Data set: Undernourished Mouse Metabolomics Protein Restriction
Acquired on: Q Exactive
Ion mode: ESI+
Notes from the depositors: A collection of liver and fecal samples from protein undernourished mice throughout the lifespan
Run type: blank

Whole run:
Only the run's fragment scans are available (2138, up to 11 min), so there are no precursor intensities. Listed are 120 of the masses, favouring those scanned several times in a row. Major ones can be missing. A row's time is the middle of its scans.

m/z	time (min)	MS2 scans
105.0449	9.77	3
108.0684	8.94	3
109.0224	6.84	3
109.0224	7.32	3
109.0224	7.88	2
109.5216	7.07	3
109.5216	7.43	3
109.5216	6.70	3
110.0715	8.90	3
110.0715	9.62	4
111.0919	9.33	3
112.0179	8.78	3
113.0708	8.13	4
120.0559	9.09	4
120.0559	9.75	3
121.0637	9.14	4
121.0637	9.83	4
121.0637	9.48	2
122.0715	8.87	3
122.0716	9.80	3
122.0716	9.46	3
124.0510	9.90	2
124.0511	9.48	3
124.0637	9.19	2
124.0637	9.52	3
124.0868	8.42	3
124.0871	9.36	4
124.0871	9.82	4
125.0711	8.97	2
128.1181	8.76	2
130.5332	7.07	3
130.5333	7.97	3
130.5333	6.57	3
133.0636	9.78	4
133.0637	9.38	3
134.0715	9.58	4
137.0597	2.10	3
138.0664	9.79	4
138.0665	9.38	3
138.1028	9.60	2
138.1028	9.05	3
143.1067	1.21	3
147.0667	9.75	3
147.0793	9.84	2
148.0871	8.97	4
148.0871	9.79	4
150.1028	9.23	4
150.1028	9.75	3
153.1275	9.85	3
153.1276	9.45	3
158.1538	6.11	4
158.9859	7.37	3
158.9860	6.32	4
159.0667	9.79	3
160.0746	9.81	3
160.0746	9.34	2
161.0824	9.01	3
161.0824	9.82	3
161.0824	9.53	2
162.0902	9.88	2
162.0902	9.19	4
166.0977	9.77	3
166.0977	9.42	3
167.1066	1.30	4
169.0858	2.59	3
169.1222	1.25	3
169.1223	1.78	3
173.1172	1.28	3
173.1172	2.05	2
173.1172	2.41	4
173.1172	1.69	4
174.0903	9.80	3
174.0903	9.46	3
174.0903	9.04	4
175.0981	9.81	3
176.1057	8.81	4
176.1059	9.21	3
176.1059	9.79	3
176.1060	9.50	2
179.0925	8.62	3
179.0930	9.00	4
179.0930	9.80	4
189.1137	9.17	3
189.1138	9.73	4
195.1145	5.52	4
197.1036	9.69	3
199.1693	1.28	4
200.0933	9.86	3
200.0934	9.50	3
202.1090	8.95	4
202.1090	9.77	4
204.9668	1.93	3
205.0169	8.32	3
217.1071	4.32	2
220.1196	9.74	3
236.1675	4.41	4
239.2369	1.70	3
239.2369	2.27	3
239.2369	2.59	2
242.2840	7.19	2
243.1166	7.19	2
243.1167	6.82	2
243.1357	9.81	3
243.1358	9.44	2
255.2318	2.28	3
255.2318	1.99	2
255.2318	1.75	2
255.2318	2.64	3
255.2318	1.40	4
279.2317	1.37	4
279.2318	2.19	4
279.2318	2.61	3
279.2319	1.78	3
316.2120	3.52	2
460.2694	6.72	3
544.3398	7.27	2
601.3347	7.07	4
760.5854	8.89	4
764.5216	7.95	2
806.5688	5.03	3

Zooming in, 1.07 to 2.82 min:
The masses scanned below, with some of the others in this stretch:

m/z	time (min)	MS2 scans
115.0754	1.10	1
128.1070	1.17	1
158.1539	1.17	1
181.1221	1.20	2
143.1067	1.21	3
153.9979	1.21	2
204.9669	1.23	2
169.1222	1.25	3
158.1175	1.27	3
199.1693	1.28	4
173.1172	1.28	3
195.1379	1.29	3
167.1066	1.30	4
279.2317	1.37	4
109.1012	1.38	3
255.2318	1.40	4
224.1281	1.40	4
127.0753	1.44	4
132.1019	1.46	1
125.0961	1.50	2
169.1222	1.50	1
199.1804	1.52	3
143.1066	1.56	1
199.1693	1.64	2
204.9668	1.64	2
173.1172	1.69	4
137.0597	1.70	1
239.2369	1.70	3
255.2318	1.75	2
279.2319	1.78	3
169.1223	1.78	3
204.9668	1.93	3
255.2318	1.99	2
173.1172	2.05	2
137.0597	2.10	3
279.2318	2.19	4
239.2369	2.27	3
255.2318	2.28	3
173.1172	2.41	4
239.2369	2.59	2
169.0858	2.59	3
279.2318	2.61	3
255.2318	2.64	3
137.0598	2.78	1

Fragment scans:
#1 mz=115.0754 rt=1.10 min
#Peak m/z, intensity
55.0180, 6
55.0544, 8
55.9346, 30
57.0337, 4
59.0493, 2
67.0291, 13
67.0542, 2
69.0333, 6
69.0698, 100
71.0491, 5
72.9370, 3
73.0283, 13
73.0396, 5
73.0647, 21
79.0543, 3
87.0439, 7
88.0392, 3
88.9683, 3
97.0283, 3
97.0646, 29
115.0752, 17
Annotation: C6H11O2+; most likely C6H10O2 as [M+H]+. No structure assigned.
Possible structures for C6H10O2 [M+H]+ (probability): 5-Hexanolide, CC1CCCC(=O)O1 (7%) | 3-hexenoic acid, CCC=CCC(=O)O (5%) | Caprolactone, O=C1CCCCCO1 (4%) | 4-propan-2-yloxetan-2-one, CC(C)C1CC(=O)O1 (3%) | 4-ethyl-4-methyloxetan-2-one, CCC1(C)CC(=O)O1 (3%) | other (78%)
Annotated peaks: m/z 115.0752 C6H11O2+ (precursor) | m/z 97.0646 C6H9O+ | m/z 87.0439 C4H7O2+ | m/z 73.0647 C4H9O+ | m/z 73.0283 C3H5O2+ | m/z 71.0491 C4H7O+ | m/z 69.0698 C5H9+ | m/z 69.0333 C4H5O+ | m/z 57.0337 C3H5O+ | m/z 55.0544 C4H7+ | m/z 55.0180 C3H3O+

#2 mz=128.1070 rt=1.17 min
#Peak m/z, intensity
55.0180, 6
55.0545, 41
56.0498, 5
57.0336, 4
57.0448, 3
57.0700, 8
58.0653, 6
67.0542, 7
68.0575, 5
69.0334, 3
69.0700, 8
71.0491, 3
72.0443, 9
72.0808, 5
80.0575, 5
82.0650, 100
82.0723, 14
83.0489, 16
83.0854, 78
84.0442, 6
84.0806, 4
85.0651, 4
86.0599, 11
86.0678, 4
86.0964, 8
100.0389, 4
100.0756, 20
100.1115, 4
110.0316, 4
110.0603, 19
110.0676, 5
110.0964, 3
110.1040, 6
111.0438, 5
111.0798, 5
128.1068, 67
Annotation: The ion is C7H14NO+.
Annotated peaks: m/z 128.1068 C7H14NO+ (precursor) | m/z 111.0798 C7H11O+ | m/z 100.1115 C6H14N+ | m/z 100.0756 C5H10NO+ | m/z 86.0964 C5H12N+ | m/z 86.0599 C4H8NO+ | m/z 85.0651 C5H9O+ | m/z 84.0442 C4H6NO+ | m/z 83.0854 C6H11+ | m/z 83.0489 C5H7O+ | m/z 82.0650 C5H8N+ | m/z 72.0808 C4H10N+ | m/z 72.0443 C3H6NO+ | m/z 69.0700 C5H9+ | m/z 67.0542 C5H7+ | m/z 58.0653 C3H8N+ | m/z 57.0700 C4H9+ | m/z 56.0498 C3H6N+ | m/z 55.0545 C4H7+ | m/z 55.0180 C3H3O+

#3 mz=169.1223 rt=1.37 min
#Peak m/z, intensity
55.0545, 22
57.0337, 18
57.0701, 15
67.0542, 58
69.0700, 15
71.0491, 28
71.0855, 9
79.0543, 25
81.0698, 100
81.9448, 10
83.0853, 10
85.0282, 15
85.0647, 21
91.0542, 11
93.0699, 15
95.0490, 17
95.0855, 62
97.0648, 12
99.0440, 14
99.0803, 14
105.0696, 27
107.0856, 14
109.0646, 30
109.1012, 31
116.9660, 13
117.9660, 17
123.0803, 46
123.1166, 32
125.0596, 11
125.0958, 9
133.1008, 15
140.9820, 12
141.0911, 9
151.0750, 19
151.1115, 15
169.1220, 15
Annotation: The ion is C10H17O2+.
Annotated peaks: m/z 169.1220 C10H17O2+ (precursor) | m/z 151.1115 C10H15O+ | m/z 141.0911 C8H13O2+ | m/z 133.1008 C10H13+ | m/z 125.0958 C8H13O+ | m/z 125.0596 C7H9O2+ | m/z 123.1166 C9H15+ | m/z 123.0803 C8H11O+ | m/z 109.1012 C8H13+ | m/z 109.0646 C7H9O+ | m/z 107.0856 C8H11+ | m/z 105.0696 C8H9+ | m/z 99.0803 C6H11O+ | m/z 99.0440 C5H7O2+ | m/z 97.0648 C6H9O+ | m/z 95.0855 C7H11+ | m/z 95.0490 C6H7O+ | m/z 93.0699 C7H9+ | m/z 91.0542 C7H7+ | m/z 85.0647 C5H9O+ | m/z 85.0282 C4H5O2+ | m/z 83.0853 C6H11+ | m/z 81.0698 C6H9+ | m/z 79.0543 C6H7+ | m/z 71.0855 C5H11+ | m/z 71.0491 C4H7O+ | m/z 69.0700 C5H9+ | m/z 67.0542 C5H7+ | m/z 57.0701 C4H9+ | m/z 57.0337 C3H5O+ | m/z 55.0545 C4H7+

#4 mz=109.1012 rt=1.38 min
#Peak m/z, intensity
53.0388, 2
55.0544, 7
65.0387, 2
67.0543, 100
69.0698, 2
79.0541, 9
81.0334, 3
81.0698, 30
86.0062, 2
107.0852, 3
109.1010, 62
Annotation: The ion is C8H13+.
Annotated peaks: m/z 109.1010 C8H13+ (precursor) | m/z 81.0698 C6H9+ | m/z 79.0541 C6H7+ | m/z 67.0543 C5H7+ | m/z 55.0544 C4H7+

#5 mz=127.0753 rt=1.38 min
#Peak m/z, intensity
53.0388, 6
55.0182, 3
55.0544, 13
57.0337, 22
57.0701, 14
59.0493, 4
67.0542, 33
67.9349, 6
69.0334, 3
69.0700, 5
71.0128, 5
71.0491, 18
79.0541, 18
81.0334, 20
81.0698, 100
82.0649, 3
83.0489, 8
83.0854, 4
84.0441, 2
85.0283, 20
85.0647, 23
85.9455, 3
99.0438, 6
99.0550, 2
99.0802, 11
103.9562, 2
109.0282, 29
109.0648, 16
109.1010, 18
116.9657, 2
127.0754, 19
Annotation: The ion is C7H11O2+.
Annotated peaks: m/z 127.0754 C7H11O2+ (precursor) | m/z 109.0648 C7H9O+ | m/z 99.0802 C6H11O+ | m/z 99.0438 C5H7O2+ | m/z 85.0647 C5H9O+ | m/z 85.0283 C4H5O2+ | m/z 83.0854 C6H11+ | m/z 83.0489 C5H7O+ | m/z 81.0698 C6H9+ | m/z 81.0334 C5H5O+ | m/z 79.0541 C6H7+ | m/z 71.0491 C4H7O+ | m/z 71.0128 C3H3O2+ | m/z 69.0700 C5H9+ | m/z 67.0542 C5H7+ | m/z 57.0701 C4H9+ | m/z 57.0337 C3H5O+ | m/z 55.0544 C4H7+ | m/z 53.0388 C4H5+

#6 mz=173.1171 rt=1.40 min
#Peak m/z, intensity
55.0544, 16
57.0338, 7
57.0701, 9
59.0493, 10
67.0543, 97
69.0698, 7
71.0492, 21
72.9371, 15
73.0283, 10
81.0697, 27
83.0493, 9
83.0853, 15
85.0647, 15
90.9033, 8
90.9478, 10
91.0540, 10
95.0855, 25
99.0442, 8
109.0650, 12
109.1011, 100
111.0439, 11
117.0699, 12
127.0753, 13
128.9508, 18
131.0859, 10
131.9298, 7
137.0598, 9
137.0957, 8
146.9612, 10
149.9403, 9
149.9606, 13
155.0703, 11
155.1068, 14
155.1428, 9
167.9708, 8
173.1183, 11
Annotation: The ion is C9H17O3+.
Annotated peaks: m/z 173.1183 C9H17O3+ (precursor) | m/z 155.1068 C9H15O2+ | m/z 137.0957 C9H13O+ | m/z 127.0753 C7H11O2+ | m/z 111.0439 C6H7O2+ | m/z 109.1011 C8H13+ | m/z 109.0650 C7H9O+ | m/z 99.0442 C5H7O2+ | m/z 95.0855 C7H11+ | m/z 91.0540 C7H7+ | m/z 85.0647 C5H9O+ | m/z 83.0853 C6H11+ | m/z 83.0493 C5H7O+ | m/z 81.0697 C6H9+ | m/z 73.0283 C3H5O2+ | m/z 71.0492 C4H7O+ | m/z 69.0698 C5H9+ | m/z 67.0543 C5H7+ | m/z 59.0493 C3H7O+ | m/z 57.0701 C4H9+ | m/z 57.0338 C3H5O+ | m/z 55.0544 C4H7+

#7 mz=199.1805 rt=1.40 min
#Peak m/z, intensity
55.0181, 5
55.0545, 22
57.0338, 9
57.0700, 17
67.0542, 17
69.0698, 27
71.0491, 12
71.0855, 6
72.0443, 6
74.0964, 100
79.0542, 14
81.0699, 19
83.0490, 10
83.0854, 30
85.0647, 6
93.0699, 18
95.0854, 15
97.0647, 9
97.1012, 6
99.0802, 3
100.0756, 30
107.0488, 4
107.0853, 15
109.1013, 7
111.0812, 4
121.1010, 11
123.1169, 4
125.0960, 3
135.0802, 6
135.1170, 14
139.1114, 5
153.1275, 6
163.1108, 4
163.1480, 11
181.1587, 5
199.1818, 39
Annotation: C11H23N2O+; most likely C11H22N2O as [M+H]+. No structure assigned.
Possible structures for C11H22N2O [M+H]+ (probability): 3-cyclohexyl-1,1-diethylurea, CCN(CC)C(=O)NC1CCCCC1 (32%) | other (68%)
Annotated peaks: m/z 199.1818 C11H23N2O+ (precursor) | m/z 153.1275 C10H17O+ | m/z 139.1114 C9H15O+ | m/z 135.1170 C10H15+ | m/z 123.1169 C9H15+ | m/z 121.1010 C9H13+ | m/z 109.1013 C8H13+ | m/z 107.0853 C8H11+ | m/z 107.0488 C7H7O+ | m/z 100.0756 C5H10NO+ | m/z 97.1012 C7H13+ | m/z 97.0647 C6H9O+ | m/z 95.0854 C7H11+ | m/z 93.0699 C7H9+ | m/z 85.0647 C5H9O+ | m/z 83.0854 C6H11+ | m/z 83.0490 C5H7O+ | m/z 81.0699 C6H9+ | m/z 79.0542 C6H7+ | m/z 74.0964 C4H12N+ | m/z 72.0443 C3H6NO+ | m/z 71.0855 C5H11+ | m/z 71.0491 C4H7O+ | m/z 69.0698 C5H9+ | m/z 67.0542 C5H7+ | m/z 57.0700 C4H9+ | m/z 57.0338 C3H5O+ | m/z 55.0545 C4H7+ | m/z 55.0181 C3H3O+

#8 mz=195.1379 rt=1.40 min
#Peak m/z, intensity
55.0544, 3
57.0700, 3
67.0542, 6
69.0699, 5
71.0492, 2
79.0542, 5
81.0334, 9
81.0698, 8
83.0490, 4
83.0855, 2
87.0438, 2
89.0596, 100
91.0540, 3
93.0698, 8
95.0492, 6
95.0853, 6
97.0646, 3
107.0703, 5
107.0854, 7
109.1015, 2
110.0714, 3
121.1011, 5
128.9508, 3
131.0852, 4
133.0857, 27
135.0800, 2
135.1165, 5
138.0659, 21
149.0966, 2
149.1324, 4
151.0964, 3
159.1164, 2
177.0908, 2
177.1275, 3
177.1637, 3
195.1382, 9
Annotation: The ion is C12H19O2+.
Annotated peaks: m/z 195.1382 C12H19O2+ (precursor) | m/z 135.1165 C10H15+ | m/z 121.1011 C9H13+ | m/z 107.0854 C8H11+ | m/z 95.0853 C7H11+ | m/z 95.0492 C6H7O+ | m/z 93.0698 C7H9+ | m/z 81.0698 C6H9+ | m/z 81.0334 C5H5O+ | m/z 79.0542 C6H7+ | m/z 69.0699 C5H9+ | m/z 67.0542 C5H7+

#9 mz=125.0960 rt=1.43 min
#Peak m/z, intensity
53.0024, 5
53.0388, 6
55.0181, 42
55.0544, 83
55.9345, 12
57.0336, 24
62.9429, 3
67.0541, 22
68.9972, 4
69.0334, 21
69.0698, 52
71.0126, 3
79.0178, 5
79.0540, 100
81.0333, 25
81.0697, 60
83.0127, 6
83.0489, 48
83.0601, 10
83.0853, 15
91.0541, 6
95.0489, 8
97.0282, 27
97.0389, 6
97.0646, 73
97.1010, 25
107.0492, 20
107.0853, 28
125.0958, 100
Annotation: The ion is C8H13O+.
Annotated peaks: m/z 125.0958 C8H13O+ (precursor) | m/z 107.0853 C8H11+ | m/z 97.1010 C7H13+ | m/z 97.0646 C6H9O+ | m/z 95.0489 C6H7O+ | m/z 91.0541 C7H7+ | m/z 83.0853 C6H11+ | m/z 83.0489 C5H7O+ | m/z 81.0697 C6H9+ | m/z 81.0333 C5H5O+ | m/z 79.0540 C6H7+ | m/z 69.0698 C5H9+ | m/z 69.0334 C4H5O+ | m/z 67.0541 C5H7+ | m/z 57.0336 C3H5O+ | m/z 55.0544 C4H7+ | m/z 55.0181 C3H3O+ | m/z 53.0388 C4H5+ | m/z 53.0024 C3HO+

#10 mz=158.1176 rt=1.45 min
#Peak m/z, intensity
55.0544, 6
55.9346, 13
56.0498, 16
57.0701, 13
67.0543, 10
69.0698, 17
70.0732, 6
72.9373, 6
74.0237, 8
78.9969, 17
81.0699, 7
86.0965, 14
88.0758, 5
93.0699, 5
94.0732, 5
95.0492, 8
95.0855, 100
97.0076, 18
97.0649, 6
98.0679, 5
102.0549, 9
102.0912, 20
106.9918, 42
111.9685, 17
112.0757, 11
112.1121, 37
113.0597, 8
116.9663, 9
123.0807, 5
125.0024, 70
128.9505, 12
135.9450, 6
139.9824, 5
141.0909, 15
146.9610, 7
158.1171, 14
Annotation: The ion is C8H16NO2+.
Possible structures for C8H15NO2 [M+H]+ (probability): 2-aminooct-4-enoic acid, CCCC=CCC(N)C(=O)O (12%) | 2-amino-6-methylhept-5-enoic acid, CC(C)=CCCC(N)C(=O)O (3%) | other (85%)
Annotated peaks: m/z 158.1171 C8H16NO2+ (precursor) | m/z 141.0909 C8H13O2+ | m/z 123.0807 C8H11O+ | m/z 113.0597 C6H9O2+ | m/z 112.1121 C7H14N+ | m/z 112.0757 C6H10NO+ | m/z 102.0912 C5H12NO+ | m/z 102.0549 C4H8NO2+ | m/z 97.0649 C6H9O+ | m/z 95.0855 C7H11+ | m/z 95.0492 C6H7O+ | m/z 93.0699 C7H9+ | m/z 88.0758 C4H10NO+ | m/z 86.0965 C5H12N+ | m/z 81.0699 C6H9+ | m/z 74.0237 C2H4NO2+ | m/z 69.0698 C5H9+ | m/z 67.0543 C5H7+ | m/z 57.0701 C4H9+ | m/z 56.0498 C3H6N+ | m/z 55.0544 C4H7+

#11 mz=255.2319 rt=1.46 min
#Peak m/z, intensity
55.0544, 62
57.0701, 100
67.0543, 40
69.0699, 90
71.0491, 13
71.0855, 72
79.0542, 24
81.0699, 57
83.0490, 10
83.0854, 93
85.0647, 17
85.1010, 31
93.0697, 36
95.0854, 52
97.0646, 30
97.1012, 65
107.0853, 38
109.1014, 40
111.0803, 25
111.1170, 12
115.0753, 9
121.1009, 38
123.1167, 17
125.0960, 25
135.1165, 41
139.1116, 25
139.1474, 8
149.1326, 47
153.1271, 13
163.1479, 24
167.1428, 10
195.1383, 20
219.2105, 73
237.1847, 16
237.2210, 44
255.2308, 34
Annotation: The ion is C16H31O2+.
Annotated peaks: m/z 255.2308 C16H31O2+ (precursor) | m/z 237.2210 C16H29O+ | m/z 219.2105 C16H27+ | m/z 167.1428 C11H19O+ | m/z 153.1271 C10H17O+ | m/z 139.1474 C10H19+ | m/z 139.1116 C9H15O+ | m/z 135.1165 C10H15+ | m/z 125.0960 C8H13O+ | m/z 123.1167 C9H15+ | m/z 121.1009 C9H13+ | m/z 115.0753 C6H11O2+ | m/z 111.1170 C8H15+ | m/z 111.0803 C7H11O+ | m/z 109.1014 C8H13+ | m/z 107.0853 C8H11+ | m/z 97.1012 C7H13+ | m/z 97.0646 C6H9O+ | m/z 95.0854 C7H11+ | m/z 93.0697 C7H9+ | m/z 85.1010 C6H13+ | m/z 85.0647 C5H9O+ | m/z 83.0854 C6H11+ | m/z 83.0490 C5H7O+ | m/z 81.0699 C6H9+ | m/z 79.0542 C6H7+ | m/z 71.0855 C5H11+ | m/z 71.0491 C4H7O+ | m/z 69.0699 C5H9+ | m/z 67.0543 C5H7+ | m/z 57.0701 C4H9+ | m/z 55.0544 C4H7+

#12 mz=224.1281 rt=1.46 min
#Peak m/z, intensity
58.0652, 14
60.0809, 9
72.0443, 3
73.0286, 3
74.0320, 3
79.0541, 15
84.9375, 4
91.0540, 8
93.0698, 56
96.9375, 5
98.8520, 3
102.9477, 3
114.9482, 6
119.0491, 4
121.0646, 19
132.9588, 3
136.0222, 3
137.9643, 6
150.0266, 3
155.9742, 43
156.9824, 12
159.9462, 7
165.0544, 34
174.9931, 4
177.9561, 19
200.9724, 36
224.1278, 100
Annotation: The ion is C12H18NO3+.
Annotated peaks: m/z 224.1278 C12H18NO3+ (precursor) | m/z 165.0544 C9H9O3+ | m/z 121.0646 C8H9O+ | m/z 119.0491 C8H7O+ | m/z 93.0698 C7H9+ | m/z 91.0540 C7H7+ | m/z 79.0541 C6H7+ | m/z 73.0286 C3H5O2+ | m/z 72.0443 C3H6NO+ | m/z 60.0809 C3H10N+ | m/z 58.0652 C3H8N+

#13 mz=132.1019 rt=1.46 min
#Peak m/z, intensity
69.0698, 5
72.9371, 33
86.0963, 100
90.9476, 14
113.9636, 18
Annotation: C6H14NO2+; most likely C6H13NO2 as [M+H]+. No structure assigned.
Possible structures for C6H13NO2 [M+H]+ (probability): Leucine, CC(C)CC(N)C(=O)O (33%) | Isoleucine, CCC(C)C(N)C(=O)O (14%) | other (53%)
Annotated peaks: m/z 86.0963 C5H12N+ | m/z 69.0698 C5H9+

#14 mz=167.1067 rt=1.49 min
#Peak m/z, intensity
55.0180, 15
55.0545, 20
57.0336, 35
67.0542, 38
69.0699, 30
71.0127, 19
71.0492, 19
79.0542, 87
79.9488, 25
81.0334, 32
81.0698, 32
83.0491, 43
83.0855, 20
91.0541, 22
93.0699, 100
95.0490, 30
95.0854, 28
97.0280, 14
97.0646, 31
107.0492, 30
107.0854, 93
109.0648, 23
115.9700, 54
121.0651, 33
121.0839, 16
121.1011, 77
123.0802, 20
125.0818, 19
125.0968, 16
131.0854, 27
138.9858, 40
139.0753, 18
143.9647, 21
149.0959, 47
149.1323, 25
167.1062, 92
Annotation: C10H15O2+; most likely C10H14O2 as [M+H]+. No structure assigned.
Annotated peaks: m/z 167.1062 C10H15O2+ (precursor) | m/z 149.0959 C10H13O+ | m/z 139.0753 C8H11O2+ | m/z 131.0854 C10H11+ | m/z 125.0968 C8H13O+ | m/z 123.0802 C8H11O+ | m/z 121.1011 C9H13+ | m/z 121.0651 C8H9O+ | m/z 109.0648 C7H9O+ | m/z 107.0854 C8H11+ | m/z 107.0492 C7H7O+ | m/z 97.0646 C6H9O+ | m/z 97.0280 C5H5O2+ | m/z 95.0854 C7H11+ | m/z 95.0490 C6H7O+ | m/z 93.0699 C7H9+ | m/z 91.0541 C7H7+ | m/z 83.0855 C6H11+ | m/z 83.0491 C5H7O+ | m/z 81.0698 C6H9+ | m/z 81.0334 C5H5O+ | m/z 79.0542 C6H7+ | m/z 71.0492 C4H7O+ | m/z 71.0127 C3H3O2+ | m/z 69.0699 C5H9+ | m/z 67.0542 C5H7+ | m/z 57.0336 C3H5O+ | m/z 55.0545 C4H7+ | m/z 55.0180 C3H3O+

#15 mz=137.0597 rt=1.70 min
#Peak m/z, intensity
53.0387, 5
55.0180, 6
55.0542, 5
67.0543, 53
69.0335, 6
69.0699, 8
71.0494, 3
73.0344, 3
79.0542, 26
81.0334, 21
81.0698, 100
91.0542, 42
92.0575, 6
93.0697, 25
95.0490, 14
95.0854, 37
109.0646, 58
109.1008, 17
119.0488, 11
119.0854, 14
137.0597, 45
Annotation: The ion is C8H9O2+.
Annotated peaks: m/z 137.0597 C8H9O2+ (precursor) | m/z 119.0488 C8H7O+ | m/z 109.0646 C7H9O+ | m/z 95.0490 C6H7O+ | m/z 93.0697 C7H9+ | m/z 91.0542 C7H7+ | m/z 81.0698 C6H9+ | m/z 81.0334 C5H5O+ | m/z 79.0542 C6H7+ | m/z 69.0335 C4H5O+ | m/z 67.0543 C5H7+ | m/z 55.0542 C4H7+ | m/z 55.0180 C3H3O+ | m/z 53.0387 C4H5+

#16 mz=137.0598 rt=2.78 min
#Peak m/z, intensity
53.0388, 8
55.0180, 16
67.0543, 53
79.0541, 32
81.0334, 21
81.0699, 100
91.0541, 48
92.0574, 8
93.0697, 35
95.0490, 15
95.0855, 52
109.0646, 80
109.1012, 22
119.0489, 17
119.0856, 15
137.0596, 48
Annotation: The ion is C8H9O2+.
Annotated peaks: m/z 137.0596 C8H9O2+ (precursor) | m/z 119.0489 C8H7O+ | m/z 109.0646 C7H9O+ | m/z 95.0490 C6H7O+ | m/z 93.0697 C7H9+ | m/z 91.0541 C7H7+ | m/z 81.0699 C6H9+ | m/z 81.0334 C5H5O+ | m/z 79.0541 C6H7+ | m/z 67.0543 C5H7+ | m/z 55.0180 C3H3O+ | m/z 53.0388 C4H5+

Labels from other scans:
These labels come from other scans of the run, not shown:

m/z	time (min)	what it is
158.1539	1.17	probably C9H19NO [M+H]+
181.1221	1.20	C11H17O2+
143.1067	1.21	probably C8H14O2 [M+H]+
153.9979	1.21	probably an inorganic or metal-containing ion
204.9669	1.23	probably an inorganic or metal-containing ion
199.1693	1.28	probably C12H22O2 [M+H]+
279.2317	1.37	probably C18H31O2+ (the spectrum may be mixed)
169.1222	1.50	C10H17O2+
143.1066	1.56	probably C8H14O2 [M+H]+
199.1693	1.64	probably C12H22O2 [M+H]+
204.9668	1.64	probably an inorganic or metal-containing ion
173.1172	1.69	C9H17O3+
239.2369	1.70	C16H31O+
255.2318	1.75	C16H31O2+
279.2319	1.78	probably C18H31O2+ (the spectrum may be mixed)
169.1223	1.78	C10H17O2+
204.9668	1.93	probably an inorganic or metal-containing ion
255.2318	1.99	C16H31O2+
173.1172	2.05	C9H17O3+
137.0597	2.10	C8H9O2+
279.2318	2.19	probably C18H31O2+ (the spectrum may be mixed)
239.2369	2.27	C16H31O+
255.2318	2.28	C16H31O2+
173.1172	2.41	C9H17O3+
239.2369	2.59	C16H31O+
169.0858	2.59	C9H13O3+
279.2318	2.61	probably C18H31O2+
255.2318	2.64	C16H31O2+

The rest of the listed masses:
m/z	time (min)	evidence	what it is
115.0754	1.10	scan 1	probably C6H10O2 [M+H]+
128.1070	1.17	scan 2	C7H14NO+
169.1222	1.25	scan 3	C10H17O2+
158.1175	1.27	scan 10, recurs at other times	C8H16NO2+ (perhaps background, or a peak's tail)
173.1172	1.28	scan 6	C9H17O3+
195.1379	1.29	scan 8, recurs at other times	C12H19O2+ (perhaps background, or a peak's tail)
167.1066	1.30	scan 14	probably C10H14O2 [M+H]+
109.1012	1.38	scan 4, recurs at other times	C8H13+ (perhaps background, or a peak's tail)
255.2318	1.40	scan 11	C16H31O2+
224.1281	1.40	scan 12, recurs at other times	C12H18NO3+ (perhaps background, or a peak's tail)
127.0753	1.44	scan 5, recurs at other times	C7H11O2+ (perhaps background, or a peak's tail)
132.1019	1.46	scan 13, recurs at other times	probably C6H13NO2 [M+H]+ (perhaps background, or a peak's tail)
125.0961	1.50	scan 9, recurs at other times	C8H13O+ (perhaps background, or a peak's tail)
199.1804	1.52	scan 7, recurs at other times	probably C11H22N2O [M+H]+ (perhaps background, or a peak's tail)
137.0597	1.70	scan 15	C8H9O2+
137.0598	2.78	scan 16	C8H9O2+